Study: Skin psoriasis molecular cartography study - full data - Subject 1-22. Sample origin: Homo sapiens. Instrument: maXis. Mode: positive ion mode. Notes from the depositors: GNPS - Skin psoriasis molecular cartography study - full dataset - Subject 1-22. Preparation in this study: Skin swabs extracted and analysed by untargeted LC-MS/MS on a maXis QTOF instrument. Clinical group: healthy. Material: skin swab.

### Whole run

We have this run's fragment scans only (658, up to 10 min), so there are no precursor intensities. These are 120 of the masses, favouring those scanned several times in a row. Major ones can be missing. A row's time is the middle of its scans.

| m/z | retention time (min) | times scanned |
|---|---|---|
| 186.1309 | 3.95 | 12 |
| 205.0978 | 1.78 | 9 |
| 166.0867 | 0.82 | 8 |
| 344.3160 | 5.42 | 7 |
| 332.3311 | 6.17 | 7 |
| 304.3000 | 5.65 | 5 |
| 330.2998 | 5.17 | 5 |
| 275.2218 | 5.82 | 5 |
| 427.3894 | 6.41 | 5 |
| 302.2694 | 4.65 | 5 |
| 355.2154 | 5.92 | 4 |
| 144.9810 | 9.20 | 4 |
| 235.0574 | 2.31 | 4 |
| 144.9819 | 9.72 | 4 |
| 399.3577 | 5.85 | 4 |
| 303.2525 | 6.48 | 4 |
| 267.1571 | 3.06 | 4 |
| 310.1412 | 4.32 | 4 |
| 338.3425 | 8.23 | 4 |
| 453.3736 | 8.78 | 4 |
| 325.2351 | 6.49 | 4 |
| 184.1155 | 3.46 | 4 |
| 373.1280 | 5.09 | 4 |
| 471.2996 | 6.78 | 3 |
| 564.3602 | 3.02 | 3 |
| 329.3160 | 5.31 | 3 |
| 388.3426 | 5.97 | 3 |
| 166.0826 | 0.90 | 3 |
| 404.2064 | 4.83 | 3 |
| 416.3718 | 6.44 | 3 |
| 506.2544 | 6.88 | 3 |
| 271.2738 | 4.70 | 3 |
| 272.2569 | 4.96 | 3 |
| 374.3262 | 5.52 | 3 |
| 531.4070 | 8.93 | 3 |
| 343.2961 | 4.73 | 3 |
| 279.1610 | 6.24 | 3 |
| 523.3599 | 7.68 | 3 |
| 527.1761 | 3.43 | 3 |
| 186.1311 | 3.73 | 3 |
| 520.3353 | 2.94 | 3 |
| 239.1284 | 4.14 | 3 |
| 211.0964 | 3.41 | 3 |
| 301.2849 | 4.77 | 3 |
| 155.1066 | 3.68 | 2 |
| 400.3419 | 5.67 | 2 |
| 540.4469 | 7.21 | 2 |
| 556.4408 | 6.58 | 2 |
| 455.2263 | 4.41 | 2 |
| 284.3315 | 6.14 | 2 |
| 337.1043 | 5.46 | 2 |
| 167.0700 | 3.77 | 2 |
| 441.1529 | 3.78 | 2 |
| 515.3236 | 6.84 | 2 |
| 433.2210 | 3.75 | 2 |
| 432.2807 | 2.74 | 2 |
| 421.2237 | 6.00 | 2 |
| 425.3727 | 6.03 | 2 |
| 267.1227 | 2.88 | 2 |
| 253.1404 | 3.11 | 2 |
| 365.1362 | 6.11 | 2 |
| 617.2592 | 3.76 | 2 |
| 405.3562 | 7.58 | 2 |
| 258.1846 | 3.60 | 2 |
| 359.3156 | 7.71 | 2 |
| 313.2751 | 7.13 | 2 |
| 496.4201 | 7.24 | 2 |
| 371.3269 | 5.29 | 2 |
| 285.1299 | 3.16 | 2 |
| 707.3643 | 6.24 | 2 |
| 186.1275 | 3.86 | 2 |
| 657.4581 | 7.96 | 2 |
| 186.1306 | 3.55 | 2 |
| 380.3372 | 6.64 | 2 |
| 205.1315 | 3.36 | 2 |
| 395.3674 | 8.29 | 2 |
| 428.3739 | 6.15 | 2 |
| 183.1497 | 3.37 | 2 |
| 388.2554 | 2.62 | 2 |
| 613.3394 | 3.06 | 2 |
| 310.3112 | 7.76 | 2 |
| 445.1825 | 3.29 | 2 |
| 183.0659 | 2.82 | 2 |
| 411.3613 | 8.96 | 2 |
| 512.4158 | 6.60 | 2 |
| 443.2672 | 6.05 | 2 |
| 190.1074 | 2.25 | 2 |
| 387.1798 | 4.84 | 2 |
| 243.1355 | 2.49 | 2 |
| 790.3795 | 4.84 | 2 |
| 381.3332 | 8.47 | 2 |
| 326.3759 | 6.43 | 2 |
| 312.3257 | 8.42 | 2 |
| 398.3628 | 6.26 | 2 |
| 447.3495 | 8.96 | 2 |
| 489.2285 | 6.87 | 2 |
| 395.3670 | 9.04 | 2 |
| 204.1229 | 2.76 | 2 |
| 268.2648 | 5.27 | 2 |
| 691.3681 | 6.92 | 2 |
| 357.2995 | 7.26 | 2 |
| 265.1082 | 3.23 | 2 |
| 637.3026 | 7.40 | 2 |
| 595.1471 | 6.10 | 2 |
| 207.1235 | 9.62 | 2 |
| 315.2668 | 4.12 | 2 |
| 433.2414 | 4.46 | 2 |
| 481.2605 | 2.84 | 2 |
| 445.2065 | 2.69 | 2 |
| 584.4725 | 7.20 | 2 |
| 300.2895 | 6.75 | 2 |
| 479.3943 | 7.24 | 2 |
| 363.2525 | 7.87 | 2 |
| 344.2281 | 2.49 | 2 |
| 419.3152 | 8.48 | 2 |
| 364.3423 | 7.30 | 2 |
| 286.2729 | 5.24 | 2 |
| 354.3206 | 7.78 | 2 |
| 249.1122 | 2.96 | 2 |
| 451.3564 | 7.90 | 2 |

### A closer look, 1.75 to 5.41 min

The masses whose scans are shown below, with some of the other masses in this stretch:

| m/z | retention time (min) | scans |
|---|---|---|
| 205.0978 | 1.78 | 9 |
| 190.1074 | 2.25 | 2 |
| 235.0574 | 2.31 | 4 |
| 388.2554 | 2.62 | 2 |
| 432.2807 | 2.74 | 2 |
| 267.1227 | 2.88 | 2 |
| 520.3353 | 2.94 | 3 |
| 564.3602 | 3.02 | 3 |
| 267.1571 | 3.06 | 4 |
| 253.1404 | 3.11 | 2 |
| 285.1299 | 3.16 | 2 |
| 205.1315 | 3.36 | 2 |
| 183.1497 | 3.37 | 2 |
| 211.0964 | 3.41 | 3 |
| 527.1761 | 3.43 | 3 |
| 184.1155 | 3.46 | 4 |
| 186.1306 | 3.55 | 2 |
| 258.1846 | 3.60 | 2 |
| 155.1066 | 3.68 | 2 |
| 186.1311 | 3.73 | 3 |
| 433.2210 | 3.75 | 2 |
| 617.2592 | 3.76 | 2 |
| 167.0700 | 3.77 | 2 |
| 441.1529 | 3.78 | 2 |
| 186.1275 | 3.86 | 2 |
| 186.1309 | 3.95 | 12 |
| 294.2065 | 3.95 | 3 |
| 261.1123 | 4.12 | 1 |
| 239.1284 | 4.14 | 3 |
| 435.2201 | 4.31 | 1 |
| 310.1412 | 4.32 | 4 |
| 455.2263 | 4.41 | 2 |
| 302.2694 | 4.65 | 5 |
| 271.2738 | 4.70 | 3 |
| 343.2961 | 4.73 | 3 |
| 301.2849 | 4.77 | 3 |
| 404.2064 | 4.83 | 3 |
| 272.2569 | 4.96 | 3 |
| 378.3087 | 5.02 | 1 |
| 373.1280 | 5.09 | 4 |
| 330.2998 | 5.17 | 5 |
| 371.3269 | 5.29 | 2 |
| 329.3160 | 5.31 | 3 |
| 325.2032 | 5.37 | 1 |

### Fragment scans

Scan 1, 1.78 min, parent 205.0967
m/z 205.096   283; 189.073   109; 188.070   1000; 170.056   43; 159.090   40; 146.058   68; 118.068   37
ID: C11H12N2O2, seen as [M+H]+. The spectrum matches Tryptophan, NC(Cc1c[nH]c2ccccc12)C(=O)O (MSI level 2). Alternative with the same formula: O=C(O)CNCc1c[nH]c2ccccc12. Compound class: Indoles and derivatives.
Peaks: 188.070: C11H10NO2+ (NH3 lost) | 205.096: precursor

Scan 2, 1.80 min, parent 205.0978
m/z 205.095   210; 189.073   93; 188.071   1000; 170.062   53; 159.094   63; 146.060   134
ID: Neutral formula C11H12N2O2 ([M+H]+); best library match Tryptophan, SMILES NC(Cc1c[nH]c2ccccc12)C(=O)O. Could also be O=C(O)CNCc1c[nH]c2ccccc12. Class: Organoheterocyclic compounds / Indoles and derivatives.
Peaks: 146.060: C9H8NO+ (C2H5NO lost) | 188.071: C11H10NO2+ (NH3 lost) | 205.095: precursor

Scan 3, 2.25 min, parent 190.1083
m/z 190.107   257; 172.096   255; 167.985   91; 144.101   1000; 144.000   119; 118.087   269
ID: The ion is C8H16NO4+. Confidence 1.00. Likely class: Carboxylic acids and derivatives.
Peaks: 118.087: C5H12NO2+ (C3H4O2 lost) | 144.101: C7H14NO2+ (CH2O2 lost) | 172.096: C8H14NO3+ (H2O lost) | 190.107: precursor

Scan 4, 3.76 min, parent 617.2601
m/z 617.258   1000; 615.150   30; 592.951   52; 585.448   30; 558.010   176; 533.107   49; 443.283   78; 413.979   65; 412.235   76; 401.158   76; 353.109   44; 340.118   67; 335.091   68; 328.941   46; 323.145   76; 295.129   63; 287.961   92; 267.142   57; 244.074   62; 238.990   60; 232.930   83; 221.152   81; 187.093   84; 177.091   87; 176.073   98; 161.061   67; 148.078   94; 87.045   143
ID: Best ion formula, uncertain: C30H42NaO12+. This scan alone may not settle the call.

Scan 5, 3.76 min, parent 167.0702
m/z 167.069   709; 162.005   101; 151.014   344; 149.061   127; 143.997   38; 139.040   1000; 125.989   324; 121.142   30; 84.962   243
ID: C9H11O3+; most likely C9H10O3 as [M+H]+. No structure assigned. Confidence 0.90.
Possible structures for C9H10O3 [M+H]+ (probability): 4-ethoxybenzoic acid, CCOc1ccc(C(=O)O)cc1 0.20 | 3,4-dihydro-2H-chromene-5,6-diol, Oc1ccc2c(c1O)CCCO2 0.09 | 3-ethoxy-2-hydroxycyclohepta-2,4,6-trien-1-one, CCOc1ccccc(=O)c1O 0.03 | other 0.68
Peaks: 139.040: C7H7O3+ (C2H4 lost) | 149.061: C9H9O2+ (H2O lost) | 167.069: precursor

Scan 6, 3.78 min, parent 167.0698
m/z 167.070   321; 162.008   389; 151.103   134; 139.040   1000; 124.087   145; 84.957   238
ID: C9H11O3+; most likely C9H10O3 as [M+H]+. No structure assigned. Confidence 0.91.
Possible structures for C9H10O3 [M+H]+ (probability): 4-ethoxybenzoic acid, CCOc1ccc(C(=O)O)cc1 0.24 | 3,4-dihydro-2H-chromene-7,8-diol, Oc1ccc2c(c1O)OCCC2 0.09 | 3,4-dihydro-2H-chromene-5,6-diol, Oc1ccc2c(c1O)CCCO2 0.04 | other 0.63
Peaks: 139.040: C7H7O3+ (C2H4 lost) | 167.070: precursor

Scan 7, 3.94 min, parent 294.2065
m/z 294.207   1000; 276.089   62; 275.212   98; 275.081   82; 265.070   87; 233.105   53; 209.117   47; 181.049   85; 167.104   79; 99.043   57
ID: Best ion formula, uncertain: C17H28NO3+.

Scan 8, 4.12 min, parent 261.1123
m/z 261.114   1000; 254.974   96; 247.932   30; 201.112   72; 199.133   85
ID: Best ion formula, uncertain: C15H17O4+. This scan alone may not settle the call.

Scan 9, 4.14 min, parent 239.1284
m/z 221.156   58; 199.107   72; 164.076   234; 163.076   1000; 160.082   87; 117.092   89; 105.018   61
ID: C13H19O4+; most likely C13H18O4 as [M+H]+. No structure assigned. Confidence 0.94. Likely class: Benzene and substituted derivatives.
Peaks: 105.018: C3H5O4+ (C10H14 lost) | 117.092: C6H13O2+ (C7H6O2 lost) | 163.076: C10H11O2+ (C3H8O2 lost)

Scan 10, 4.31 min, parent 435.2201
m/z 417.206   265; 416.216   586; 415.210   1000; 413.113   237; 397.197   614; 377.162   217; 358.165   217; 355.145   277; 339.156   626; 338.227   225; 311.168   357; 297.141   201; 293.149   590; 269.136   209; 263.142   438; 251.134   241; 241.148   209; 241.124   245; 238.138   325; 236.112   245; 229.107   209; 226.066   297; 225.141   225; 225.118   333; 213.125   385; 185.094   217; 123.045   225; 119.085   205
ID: Tentatively Triamcinolone acetonide, CC1(C)OC2CC3C4CCC5=CC(=O)C=CC5(C)C4(F)C(O)CC3(C)C2(C(=O)CO)O1 or a related isomer (C24H31FO6, [M+H]+).

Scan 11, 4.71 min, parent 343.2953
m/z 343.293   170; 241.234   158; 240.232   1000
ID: The ion is C19H39N2O3+. Confidence 0.98. Likely class: Carboxylic acids and derivatives.
Peaks: 240.232: C15H30NO+ (C4H9NO2 lost) | 343.293: precursor

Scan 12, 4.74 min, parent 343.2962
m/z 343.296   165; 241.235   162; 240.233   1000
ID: The ion is C19H39N2O3+. Confidence 1.00. Likely class: Carboxylic acids and derivatives.
Peaks: 240.233: C15H30NO+ (C4H9NO2 lost) | 343.296: precursor

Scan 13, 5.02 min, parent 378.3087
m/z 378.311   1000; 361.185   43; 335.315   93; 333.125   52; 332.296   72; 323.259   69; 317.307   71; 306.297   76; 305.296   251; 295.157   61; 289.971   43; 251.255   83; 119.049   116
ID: Best ion formula, uncertain: C22H40N3O2+. This scan alone may not settle the call.

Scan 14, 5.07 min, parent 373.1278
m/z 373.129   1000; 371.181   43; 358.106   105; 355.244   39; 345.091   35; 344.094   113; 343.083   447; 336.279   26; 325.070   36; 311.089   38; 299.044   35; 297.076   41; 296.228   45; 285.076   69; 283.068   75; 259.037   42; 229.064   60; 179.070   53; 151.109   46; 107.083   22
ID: C20H21O7+; most likely C20H20O7 as [M+H]+. No structure assigned. Confidence 0.93. Likely class: Flavonoids.
Possible structures for C20H20O7 [M+H]+ (probability): Tangeritin, COc1ccc(-c2cc(=O)c3c(OC)c(OC)c(OC)c(OC)c3o2)cc1 0.16 | other 0.84
Peaks: 179.070: C10H11O3+ (C10H10O4 lost) | 229.064: C17H9O+ | 285.076: C16H13O5+ (C4H8O2 lost) | 297.076: C17H13O5+ (C3H8O2 lost) | 311.089: C18H15O5+ (C2H6O2 lost) | 325.070: C18H13O6+ | 343.083: C18H15O7+ (C2H6 lost) | 358.106: C19H18O7+• | 373.129: precursor

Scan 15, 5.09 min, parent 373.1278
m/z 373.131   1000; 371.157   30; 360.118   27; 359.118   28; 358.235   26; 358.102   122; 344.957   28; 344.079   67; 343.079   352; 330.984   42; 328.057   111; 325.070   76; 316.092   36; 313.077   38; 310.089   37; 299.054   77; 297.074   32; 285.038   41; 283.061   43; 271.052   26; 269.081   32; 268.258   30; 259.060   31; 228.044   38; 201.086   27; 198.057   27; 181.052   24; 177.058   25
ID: C20H21O7+; most likely C20H20O7 as [M+H]+. No structure assigned. Confidence 0.87.
Peaks: 259.060: C14H11O5+ (C6H10O2 lost) | 269.081: C16H13O4+ (C4H8O3 lost) | 283.061: C16H11O5+ (C4H10O2 lost) | 285.038: C15H9O6+ (C5H12O lost) | 297.074: C17H13O5+ (C3H8O2 lost) | 299.054: C16H11O6+ (C4H10O lost) | 316.092: C17H16O6+• | 325.070: C18H13O6+ | 343.079: C18H15O7+ (C2H6 lost) | 358.102: C19H18O7+• | 373.131: precursor

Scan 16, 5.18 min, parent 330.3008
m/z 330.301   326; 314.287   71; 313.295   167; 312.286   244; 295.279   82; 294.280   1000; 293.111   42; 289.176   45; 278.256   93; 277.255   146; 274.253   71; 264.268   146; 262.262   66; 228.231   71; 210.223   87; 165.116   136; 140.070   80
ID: C19H40NO3+; most likely C19H39NO3 as [M+H]+. No structure assigned. Confidence 0.92.
Peaks: 228.231: C14H30NO+ (C5H10O2 lost) | 264.268: C18H34N+ | 294.280: C19H36NO+ (2 H2O lost) | 330.301: precursor

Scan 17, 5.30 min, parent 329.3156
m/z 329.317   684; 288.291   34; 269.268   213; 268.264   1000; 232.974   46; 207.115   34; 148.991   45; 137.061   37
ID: C19H41N2O2+; most likely C19H40N2O2 as [M+H]+. No structure assigned. Confidence 0.96.
Possible structures for C19H40N2O2 [M+H]+ (probability): N,N-dimethyl-3-(tetradecanoylamino)propan-1-amine oxide, CCCCCCCCCCCCCC(=O)NCCC[N+](C)(C)[O-] 0.50 | other 0.50
Peaks: 268.264: C17H34NO+ (C2H7NO lost) | 329.317: precursor

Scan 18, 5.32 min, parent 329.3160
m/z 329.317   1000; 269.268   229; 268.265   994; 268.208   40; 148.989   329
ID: C19H41N2O2+; most likely C19H40N2O2 as [M+H]+. No structure assigned. Confidence 0.95.
Possible structures for C19H40N2O2 [M+H]+ (probability): N,N-dimethyl-3-(tetradecanoylamino)propan-1-amine oxide, CCCCCCCCCCCCCC(=O)NCCC[N+](C)(C)[O-] 0.50 | other 0.50
Peaks: 268.265: C17H34NO+ (C2H7NO lost) | 329.317: precursor

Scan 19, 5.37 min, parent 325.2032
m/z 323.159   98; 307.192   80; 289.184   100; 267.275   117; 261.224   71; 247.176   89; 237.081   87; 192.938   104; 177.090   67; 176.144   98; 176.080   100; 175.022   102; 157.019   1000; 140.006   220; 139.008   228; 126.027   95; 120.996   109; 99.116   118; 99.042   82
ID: Mass differences fit 2 H2O to 289.184. By mass alone: 99.116 C7H15+.

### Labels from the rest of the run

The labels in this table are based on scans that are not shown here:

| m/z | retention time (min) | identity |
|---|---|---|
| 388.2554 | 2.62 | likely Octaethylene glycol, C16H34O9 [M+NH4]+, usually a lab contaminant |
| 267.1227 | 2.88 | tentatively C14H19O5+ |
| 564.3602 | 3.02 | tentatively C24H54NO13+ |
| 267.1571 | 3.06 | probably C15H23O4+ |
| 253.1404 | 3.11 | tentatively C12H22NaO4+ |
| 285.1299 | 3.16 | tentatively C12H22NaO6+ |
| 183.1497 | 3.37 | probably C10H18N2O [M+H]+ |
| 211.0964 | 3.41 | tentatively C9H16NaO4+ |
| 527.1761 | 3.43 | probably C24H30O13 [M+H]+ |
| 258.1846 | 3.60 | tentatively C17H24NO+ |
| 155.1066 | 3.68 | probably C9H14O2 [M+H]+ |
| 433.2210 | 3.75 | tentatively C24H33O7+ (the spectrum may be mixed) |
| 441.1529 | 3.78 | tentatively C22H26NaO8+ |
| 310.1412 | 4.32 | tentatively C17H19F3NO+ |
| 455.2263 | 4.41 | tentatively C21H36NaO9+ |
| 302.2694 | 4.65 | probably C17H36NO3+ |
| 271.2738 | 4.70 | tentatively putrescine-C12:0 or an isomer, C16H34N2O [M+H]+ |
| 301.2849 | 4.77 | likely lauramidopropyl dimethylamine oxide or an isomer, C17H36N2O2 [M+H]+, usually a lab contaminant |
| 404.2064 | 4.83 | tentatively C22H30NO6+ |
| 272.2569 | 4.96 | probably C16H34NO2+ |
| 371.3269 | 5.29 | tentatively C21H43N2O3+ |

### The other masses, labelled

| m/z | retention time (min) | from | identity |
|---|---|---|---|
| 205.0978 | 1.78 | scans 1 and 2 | putatively Tryptophan or an isomer, C11H12N2O2 [M+H]+ |
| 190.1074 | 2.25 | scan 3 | C8H16NO4+ |
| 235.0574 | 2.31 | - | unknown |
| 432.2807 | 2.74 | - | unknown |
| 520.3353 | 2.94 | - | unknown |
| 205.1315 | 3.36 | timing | probably [M+Na]+ of the molecule that gives 183.1497 (C10H18N2O) |
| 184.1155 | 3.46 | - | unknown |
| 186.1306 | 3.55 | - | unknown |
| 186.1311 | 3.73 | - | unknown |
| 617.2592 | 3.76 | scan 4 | tentatively C30H42NaO12+ |
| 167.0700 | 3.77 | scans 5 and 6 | probably C9H10O3 [M+H]+ |
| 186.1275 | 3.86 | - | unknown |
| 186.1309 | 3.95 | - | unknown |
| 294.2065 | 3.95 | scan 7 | tentatively C17H28NO3+ |
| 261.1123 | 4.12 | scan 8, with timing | tentatively C15H17O4+, though it may just be [M+Na]+ of the molecule that gives 239.1284 (C13H18O4) |
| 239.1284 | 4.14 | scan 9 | probably C13H18O4 [M+H]+ |
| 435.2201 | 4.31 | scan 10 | tentatively Triamcinolone acetonide or an isomer, C24H31FO6 [M+H]+ |
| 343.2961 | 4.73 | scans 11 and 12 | C19H39N2O3+ |
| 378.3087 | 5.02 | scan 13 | tentatively C22H40N3O2+ |
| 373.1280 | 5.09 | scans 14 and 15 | probably C20H20O7 [M+H]+ |
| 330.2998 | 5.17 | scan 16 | probably C19H39NO3 [M+H]+ |
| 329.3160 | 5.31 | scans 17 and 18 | probably C19H40N2O2 [M+H]+ |
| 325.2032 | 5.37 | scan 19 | unknown |

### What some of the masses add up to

- At 3.37 min, 2 masses probably come from one molecule, C10H18N2O: 183.1497 [M+H]+ and 205.1315 [M+Na]+.